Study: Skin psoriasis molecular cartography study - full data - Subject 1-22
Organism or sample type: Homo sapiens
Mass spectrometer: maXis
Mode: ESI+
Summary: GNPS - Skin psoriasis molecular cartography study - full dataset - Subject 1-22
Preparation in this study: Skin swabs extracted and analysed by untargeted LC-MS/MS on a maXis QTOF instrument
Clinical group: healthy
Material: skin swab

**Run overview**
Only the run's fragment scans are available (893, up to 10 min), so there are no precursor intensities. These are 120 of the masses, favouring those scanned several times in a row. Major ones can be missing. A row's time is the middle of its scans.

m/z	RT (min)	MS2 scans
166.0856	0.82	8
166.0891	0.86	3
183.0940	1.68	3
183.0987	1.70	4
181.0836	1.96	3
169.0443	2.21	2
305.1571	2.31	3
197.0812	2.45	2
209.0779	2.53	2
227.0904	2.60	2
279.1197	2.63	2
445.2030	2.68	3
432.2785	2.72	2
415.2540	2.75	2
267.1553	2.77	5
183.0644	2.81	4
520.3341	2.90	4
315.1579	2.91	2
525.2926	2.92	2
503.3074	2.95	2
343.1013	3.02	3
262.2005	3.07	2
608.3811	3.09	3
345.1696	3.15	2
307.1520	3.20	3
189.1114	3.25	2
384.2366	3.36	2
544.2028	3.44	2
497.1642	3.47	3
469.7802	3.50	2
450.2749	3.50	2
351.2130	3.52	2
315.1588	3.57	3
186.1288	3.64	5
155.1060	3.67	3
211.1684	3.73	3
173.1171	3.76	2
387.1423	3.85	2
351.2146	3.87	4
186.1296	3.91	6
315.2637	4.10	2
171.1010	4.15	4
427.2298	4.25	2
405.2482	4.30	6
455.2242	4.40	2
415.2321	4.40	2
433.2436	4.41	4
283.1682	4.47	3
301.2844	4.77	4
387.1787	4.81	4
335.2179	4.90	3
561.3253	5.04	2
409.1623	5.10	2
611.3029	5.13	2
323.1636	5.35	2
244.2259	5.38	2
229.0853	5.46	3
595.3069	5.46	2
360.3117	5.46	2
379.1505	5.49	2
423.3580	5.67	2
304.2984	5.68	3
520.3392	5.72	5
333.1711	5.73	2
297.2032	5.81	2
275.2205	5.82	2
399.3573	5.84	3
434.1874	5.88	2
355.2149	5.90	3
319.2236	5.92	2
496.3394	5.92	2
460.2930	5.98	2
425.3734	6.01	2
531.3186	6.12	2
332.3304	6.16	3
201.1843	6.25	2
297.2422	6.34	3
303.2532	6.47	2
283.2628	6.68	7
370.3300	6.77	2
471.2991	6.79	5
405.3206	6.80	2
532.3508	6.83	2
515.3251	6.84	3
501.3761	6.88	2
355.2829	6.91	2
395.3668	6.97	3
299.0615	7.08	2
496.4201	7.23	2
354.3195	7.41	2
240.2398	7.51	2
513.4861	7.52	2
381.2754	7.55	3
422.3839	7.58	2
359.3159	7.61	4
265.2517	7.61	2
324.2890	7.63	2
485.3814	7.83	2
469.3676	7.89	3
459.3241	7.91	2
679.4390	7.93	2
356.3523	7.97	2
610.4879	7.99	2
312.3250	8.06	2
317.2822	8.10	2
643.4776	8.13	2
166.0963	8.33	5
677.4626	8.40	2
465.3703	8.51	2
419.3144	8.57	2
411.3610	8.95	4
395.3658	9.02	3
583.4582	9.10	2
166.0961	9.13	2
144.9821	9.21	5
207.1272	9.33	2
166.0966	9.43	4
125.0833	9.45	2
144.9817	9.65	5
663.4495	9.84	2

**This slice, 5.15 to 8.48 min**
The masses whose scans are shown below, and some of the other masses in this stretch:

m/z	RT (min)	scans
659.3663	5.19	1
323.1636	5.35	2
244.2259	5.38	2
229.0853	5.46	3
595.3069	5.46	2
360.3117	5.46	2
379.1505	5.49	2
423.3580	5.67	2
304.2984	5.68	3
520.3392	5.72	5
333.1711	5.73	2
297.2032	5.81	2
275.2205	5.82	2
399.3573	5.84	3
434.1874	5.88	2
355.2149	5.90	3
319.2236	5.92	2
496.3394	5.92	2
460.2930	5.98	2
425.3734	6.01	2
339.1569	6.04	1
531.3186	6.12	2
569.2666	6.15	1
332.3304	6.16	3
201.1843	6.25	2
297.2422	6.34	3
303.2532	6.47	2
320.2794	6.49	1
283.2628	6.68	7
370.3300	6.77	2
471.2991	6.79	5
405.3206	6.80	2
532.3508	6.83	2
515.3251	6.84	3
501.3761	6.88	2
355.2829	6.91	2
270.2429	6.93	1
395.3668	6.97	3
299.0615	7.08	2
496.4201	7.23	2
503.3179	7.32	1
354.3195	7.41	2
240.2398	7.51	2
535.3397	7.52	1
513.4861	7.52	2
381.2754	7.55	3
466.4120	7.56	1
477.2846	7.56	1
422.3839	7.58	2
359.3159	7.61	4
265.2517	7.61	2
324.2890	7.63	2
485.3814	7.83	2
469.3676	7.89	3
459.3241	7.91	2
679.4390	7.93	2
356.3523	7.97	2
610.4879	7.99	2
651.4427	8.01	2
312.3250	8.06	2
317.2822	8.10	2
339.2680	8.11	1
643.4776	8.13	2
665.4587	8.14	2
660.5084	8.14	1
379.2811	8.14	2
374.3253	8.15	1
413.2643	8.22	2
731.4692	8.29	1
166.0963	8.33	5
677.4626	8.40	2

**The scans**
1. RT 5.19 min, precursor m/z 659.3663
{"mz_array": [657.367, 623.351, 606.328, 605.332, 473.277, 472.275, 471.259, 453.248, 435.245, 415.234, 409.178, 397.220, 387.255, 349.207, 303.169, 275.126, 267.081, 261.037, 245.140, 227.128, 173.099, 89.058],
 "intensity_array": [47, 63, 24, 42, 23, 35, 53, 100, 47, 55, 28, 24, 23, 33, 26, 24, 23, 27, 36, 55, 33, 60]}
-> Tentative composition C33H55O13+. A better scan would help confirm this.

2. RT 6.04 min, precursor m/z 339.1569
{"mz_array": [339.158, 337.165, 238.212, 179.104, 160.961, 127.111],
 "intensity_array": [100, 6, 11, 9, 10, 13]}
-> Tentative composition C19H24NaO4+.

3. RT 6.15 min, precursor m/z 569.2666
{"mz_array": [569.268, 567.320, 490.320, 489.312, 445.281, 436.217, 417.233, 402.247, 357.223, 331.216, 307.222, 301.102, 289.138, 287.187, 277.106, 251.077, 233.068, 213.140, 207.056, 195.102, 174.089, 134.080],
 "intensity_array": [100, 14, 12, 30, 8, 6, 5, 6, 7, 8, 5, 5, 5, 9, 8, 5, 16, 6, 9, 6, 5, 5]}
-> Precursor loses SO3 to 489.312. Small ions: 134.080 C5H12NO3+.

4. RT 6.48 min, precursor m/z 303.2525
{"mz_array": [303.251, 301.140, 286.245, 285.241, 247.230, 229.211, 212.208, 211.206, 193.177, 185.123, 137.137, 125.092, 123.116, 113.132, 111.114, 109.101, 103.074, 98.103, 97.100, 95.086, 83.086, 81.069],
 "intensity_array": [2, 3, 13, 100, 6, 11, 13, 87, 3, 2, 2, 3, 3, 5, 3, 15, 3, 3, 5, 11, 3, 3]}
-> Lipid MG 14:0 (C17H34O4, [M+H]+), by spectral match. Branching and the place of the chain on the backbone are not determined.
Peak assignments: 81.069 = C6H9+; 83.086 = C6H11+; 95.086 = C7H11+; 97.100 = C7H13+; 109.101 = C8H13+; 113.132 = C8H17+; 123.116 = C9H15+; 211.206 = C14H27O+ loss of C3H8O3; 285.241 = C17H33O3+ loss of H2O; 303.251 = C17H35O4+ (precursor)

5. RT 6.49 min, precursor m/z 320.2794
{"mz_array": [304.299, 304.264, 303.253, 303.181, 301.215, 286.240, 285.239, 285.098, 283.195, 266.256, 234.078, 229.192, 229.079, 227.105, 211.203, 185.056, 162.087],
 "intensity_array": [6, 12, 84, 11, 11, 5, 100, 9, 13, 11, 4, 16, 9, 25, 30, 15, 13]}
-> Appears at about the same time as scan 4, and the two masses fit one molecule, C17H34O4, as [M+H]+ there and [M+NH4]+ here. So this ion is probably C17H38NO4+.

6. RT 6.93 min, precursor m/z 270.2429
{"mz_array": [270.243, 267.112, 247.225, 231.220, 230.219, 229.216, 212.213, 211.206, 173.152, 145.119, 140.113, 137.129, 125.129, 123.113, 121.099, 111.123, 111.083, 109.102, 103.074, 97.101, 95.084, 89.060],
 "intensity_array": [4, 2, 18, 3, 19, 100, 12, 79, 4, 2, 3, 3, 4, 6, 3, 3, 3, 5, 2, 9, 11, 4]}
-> Tentative composition C16H32NO2+.
Peak assignments: 97.101 = C7H13+; 109.102 = C8H13+; 211.206 = C14H27O+ loss of C2H5NO; 229.216 = C14H29O2+ loss of C2H3N; 270.243 = C16H32NO2+ (precursor)

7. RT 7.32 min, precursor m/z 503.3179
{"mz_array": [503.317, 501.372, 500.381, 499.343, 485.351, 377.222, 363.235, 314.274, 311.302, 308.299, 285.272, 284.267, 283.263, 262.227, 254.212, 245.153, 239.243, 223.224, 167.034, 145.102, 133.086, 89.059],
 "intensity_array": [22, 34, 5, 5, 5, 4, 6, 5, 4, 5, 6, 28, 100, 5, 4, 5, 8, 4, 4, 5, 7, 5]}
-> Small ions: 145.102 C11H13+, 89.059 C4H9O2+.

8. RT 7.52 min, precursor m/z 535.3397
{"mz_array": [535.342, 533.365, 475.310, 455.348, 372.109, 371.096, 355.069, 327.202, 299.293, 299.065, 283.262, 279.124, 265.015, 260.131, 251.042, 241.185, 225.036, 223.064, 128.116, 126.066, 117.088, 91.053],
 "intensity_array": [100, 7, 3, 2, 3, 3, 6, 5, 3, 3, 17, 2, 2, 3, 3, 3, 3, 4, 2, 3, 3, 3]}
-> Composition C32H48NaO5+; not identified further. Another ion of the same compound would help confirm this.

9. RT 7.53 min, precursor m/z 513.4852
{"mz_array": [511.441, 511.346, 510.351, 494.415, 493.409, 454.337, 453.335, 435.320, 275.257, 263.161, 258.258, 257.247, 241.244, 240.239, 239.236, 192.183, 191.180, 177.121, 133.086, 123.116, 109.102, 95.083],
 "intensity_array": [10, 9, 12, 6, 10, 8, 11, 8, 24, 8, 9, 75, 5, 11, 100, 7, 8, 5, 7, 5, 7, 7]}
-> Tentative composition C32H65O4+. A better scan would help confirm this.
Peak assignments: 109.102 = C8H13+; 123.116 = C9H15+; 191.180 = C14H23+; 239.236 = C16H31O+; 257.247 = C16H33O2+; 275.257 = C16H35O3+

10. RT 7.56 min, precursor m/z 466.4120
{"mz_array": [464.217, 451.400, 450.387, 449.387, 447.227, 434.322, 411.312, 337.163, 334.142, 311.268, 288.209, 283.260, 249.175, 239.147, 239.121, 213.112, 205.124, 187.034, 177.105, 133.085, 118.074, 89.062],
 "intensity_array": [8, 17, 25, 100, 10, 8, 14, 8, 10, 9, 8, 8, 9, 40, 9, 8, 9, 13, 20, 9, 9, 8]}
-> Ion C25H56NO6+, likely [M+NH4]+ of C25H52O6; structure open. A better scan would help confirm this.
Candidates for C25H52O6 [M+NH4]+, with the chance of each: CCCCCCCCCCCCCCCOCCOCCOCCOCCOCCO: 0.35; CC(C)CCCC(C)CCCC(C)CCOCCOCCOCCOCCOCCO: 0.03; other: 0.62
Peak assignments: 239.147 = C10H23O6+; 449.387 = C25H53O6+ loss of NH3

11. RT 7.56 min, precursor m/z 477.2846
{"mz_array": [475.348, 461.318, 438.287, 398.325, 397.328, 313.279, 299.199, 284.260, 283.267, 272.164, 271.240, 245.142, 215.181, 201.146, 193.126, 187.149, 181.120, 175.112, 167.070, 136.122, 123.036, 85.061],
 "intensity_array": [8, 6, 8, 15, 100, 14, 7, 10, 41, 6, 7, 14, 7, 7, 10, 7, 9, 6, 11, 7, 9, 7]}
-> Precursor loses SO3 to 397.328.

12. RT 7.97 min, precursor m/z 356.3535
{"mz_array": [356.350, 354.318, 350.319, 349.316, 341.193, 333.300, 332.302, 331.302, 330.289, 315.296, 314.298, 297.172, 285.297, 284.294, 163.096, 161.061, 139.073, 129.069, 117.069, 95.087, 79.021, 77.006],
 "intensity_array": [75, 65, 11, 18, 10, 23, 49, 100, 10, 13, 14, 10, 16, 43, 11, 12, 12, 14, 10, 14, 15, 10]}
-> Tentative composition C22H46NO2+. A better scan would help confirm this. Some main peaks are unassigned, so the spectrum may be mixed.

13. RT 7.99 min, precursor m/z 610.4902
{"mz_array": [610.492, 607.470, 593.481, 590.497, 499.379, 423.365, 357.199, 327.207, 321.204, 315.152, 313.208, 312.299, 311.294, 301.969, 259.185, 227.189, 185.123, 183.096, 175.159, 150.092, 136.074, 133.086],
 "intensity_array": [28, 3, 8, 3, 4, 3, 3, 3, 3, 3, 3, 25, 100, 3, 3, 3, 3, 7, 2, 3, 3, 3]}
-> Tentatively CCCCCCCCCCCCCCCCCC(=O)OCCOCCOCCOCCOCCOCCOCCO or a related isomer (C32H64O9, [M+NH4]+). Likely class: Fatty Acyls. A better scan would help confirm this.
Peak assignments: 311.294 = C20H39O2+; 610.492 = C32H68NO9+ (precursor)

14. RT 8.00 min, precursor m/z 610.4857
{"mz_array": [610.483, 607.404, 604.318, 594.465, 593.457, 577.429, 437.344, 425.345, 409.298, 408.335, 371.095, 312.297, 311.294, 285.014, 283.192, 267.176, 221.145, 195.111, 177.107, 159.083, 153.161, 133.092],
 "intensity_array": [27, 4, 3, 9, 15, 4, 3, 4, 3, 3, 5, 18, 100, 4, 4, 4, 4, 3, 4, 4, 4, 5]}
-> Tentatively CCCCCCCCCCCCCCCCCC(=O)OCCOCCOCCOCCOCCOCCOCCO or a related isomer (C32H64O9, [M+NH4]+). Likely class: Fatty Acyls. A better scan would help confirm this.
Peak assignments: 311.294 = C20H39O2+; 593.457 = C32H65O9+ loss of NH3; 610.483 = C32H68NO9+ (precursor)

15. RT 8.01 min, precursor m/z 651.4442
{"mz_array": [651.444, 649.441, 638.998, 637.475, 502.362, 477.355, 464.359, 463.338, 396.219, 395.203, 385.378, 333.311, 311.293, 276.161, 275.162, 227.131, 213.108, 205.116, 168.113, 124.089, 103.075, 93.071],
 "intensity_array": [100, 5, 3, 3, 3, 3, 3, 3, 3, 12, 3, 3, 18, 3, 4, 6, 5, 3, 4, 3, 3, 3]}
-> Tentative composition C35H64NaO9+. Another ion of the same compound would help confirm this.
Peak assignments: 93.071 = C7H9+; 103.075 = C5H11O2+; 213.108 = C9H18NaO4+; 311.293 = C20H39O2+; 333.311 = C21H42NaO+; 395.203 = C19H32NaO7+; 463.338 = C26H48NaO5+; 502.362 = C29H51NaO5+•

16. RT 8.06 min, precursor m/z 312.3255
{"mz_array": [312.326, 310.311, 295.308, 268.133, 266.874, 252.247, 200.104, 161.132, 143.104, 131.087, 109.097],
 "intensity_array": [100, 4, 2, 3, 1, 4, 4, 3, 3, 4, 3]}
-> Tentative composition C20H42NO+. A better scan would help confirm this.

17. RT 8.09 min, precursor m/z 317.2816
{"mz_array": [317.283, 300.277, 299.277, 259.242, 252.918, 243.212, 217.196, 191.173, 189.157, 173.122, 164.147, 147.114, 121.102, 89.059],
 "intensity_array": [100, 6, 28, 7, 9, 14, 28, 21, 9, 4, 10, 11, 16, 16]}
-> Tentative composition C22H37O+. A better scan would help confirm this.

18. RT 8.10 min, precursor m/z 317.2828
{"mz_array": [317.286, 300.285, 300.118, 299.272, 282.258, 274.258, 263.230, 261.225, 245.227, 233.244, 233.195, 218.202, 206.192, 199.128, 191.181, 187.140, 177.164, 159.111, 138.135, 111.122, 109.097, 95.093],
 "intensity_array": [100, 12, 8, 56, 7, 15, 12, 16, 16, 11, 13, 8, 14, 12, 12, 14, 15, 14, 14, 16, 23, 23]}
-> Tentative composition C22H37O+. Some main peaks are unassigned, so the spectrum may be mixed.

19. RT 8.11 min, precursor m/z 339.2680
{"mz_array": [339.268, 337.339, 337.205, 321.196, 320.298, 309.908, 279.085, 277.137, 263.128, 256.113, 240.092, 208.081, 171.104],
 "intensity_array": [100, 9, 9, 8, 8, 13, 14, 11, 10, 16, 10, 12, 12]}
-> Tentative composition C22H36NaO+. Another ion of the same compound would help confirm this.

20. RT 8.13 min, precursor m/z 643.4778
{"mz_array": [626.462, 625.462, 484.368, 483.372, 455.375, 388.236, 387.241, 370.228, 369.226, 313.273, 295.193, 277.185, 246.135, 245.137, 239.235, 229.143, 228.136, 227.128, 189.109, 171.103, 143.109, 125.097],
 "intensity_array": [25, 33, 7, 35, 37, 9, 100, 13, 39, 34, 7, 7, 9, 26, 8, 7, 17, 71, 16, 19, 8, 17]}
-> Composition C36H67O9+; not identified further. A better scan would help confirm this.
Peak assignments: 125.097 = C8H13O+; 171.103 = C9H15O3+; 227.128 = C12H19O4+; 229.143 = C12H21O4+; 245.137 = C12H21O5+; 313.273 = C19H37O3+; 369.226 = C20H33O6+; 455.375 = C27H51O5+; 625.462 = C36H65O8+ loss of H2O

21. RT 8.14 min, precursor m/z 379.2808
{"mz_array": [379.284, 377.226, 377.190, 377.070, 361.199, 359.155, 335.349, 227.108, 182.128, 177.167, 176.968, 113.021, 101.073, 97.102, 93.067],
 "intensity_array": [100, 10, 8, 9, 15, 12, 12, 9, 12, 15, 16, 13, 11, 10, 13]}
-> Composition C21H40NaO4+; not identified further. Another ion of the same compound would help confirm this.

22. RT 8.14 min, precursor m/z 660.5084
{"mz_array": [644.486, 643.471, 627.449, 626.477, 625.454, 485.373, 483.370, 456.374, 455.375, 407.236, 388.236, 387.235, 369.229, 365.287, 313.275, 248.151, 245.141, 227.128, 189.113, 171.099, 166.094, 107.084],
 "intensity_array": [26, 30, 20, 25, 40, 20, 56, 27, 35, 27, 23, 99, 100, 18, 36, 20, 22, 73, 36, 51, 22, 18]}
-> Tentative composition C36H70NO9+. A better scan would help confirm this.

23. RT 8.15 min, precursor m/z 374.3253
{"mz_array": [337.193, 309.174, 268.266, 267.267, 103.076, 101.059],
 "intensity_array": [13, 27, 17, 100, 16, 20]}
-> Tentative composition C21H44NO4+.
Peak assignments: 101.059 = C5H9O2+; 103.076 = C5H11O2+; 267.267 = C18H35O+

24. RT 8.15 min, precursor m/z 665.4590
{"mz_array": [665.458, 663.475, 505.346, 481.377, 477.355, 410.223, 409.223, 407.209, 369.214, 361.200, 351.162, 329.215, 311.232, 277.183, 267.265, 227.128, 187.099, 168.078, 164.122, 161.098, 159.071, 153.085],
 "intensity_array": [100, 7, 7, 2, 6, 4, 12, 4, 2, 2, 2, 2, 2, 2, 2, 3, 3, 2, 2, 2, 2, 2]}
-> Composition C36H66NaO9+; not identified further. Another ion of the same compound would help confirm this.

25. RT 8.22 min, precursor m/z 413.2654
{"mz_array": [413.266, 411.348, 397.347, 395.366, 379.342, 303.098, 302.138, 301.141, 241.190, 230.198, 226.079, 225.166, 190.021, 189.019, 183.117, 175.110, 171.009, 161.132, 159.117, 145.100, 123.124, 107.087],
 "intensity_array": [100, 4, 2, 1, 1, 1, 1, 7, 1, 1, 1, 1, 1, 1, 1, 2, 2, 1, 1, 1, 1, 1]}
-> Ion C24H38NaO4+, likely [M+Na]+ of C24H38O4; structure open.

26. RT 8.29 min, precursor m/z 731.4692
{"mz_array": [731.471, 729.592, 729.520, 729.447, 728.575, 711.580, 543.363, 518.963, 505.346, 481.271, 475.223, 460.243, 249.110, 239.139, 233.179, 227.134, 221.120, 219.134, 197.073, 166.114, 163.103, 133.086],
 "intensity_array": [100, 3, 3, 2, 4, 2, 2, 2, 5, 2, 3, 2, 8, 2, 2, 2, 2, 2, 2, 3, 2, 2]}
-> Small ions: 133.086 C6H13O3+. Often a marker: 133.086 (polyethylene glycol unit); isomers are possible.

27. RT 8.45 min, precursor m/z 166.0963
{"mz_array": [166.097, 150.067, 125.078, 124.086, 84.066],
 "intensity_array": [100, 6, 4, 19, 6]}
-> Tentative composition C8H12N3O+. A better scan would help confirm this.

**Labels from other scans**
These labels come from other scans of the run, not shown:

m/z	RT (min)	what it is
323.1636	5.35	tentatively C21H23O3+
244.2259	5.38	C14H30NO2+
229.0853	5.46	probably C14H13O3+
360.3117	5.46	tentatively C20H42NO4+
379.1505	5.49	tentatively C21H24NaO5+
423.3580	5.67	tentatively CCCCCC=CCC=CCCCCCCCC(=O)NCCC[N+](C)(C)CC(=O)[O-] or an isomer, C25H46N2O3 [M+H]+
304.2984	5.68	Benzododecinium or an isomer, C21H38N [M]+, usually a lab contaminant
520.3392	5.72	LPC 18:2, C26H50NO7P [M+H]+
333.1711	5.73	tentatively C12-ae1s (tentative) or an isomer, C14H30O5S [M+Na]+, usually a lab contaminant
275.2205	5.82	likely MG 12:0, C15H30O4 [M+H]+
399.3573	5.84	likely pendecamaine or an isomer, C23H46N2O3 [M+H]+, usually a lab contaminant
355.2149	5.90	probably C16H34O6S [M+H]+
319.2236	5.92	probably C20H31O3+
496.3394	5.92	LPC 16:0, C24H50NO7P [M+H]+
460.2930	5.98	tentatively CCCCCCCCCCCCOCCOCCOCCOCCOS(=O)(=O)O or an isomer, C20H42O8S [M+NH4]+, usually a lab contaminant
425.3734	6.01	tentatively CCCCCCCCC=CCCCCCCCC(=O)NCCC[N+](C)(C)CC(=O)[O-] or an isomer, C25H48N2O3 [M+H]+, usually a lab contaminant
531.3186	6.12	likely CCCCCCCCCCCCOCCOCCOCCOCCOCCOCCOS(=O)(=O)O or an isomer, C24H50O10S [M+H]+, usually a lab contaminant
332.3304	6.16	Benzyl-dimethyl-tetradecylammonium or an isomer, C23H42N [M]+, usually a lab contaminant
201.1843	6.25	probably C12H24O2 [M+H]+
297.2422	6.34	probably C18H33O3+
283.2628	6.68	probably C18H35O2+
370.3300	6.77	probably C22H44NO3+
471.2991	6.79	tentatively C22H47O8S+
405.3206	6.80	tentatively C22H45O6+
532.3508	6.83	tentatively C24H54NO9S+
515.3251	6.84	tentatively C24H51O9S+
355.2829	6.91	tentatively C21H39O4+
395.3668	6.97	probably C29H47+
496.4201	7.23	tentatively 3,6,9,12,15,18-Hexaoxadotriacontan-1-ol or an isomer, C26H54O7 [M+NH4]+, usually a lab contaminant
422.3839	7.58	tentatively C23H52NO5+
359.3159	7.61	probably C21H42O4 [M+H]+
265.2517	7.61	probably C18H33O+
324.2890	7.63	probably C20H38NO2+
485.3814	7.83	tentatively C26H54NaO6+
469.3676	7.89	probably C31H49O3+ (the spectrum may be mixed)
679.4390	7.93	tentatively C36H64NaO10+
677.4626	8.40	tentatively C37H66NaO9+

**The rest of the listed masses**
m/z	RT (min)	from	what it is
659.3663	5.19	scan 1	tentatively C33H55O13+
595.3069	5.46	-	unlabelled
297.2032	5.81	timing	probably [M+Na]+ of the molecule that gives 275.2205 (likely MG 12:0)
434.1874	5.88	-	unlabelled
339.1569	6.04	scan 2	tentatively C19H24NaO4+
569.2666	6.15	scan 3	unlabelled
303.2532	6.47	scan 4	putatively MG 14:0, C17H34O4 [M+H]+
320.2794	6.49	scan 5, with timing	probably [M+NH4]+ of the molecule that gives 303.2532 (putatively MG 14:0)
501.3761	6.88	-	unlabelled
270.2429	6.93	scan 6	tentatively C16H32NO2+
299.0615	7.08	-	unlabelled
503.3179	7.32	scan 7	unlabelled
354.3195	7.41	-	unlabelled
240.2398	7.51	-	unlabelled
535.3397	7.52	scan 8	probably C32H48NaO5+
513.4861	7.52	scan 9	tentatively C32H65O4+
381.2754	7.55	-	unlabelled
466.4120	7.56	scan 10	probably C25H52O6 [M+NH4]+
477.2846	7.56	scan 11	unlabelled
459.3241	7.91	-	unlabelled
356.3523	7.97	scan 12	tentatively C22H46NO2+ (the spectrum may be mixed)
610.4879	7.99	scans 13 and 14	tentatively CCCCCCCCCCCCCCCCCC(=O)OCCOCCOCCOCCOCCOCCOCCO or an isomer, C32H64O9 [M+NH4]+, usually a lab contaminant
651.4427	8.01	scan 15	tentatively C35H64NaO9+
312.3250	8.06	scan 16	tentatively C20H42NO+
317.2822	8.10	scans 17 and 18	tentatively C22H37O+
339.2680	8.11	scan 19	tentatively C22H36NaO+
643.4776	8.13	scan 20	probably C36H67O9+
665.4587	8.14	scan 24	probably C36H66NaO9+
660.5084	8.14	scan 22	tentatively C36H70NO9+
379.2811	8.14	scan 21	probably C21H40NaO4+
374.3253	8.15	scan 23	tentatively C21H44NO4+
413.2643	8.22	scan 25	probably C24H38O4 [M+Na]+
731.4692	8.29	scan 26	unlabelled
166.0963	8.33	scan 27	tentatively C8H12N3O+

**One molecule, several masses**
- At 5.82 min, 2 masses probably come from one molecule, likely MG 12:0 (C15H30O4): 275.2205 [M+H]+ and 297.2032 [M+Na]+.
- At 6.47 min, 2 masses probably come from one molecule, putatively MG 14:0 (C17H34O4): 303.2532 [M+H]+ and 320.2794 [M+NH4]+.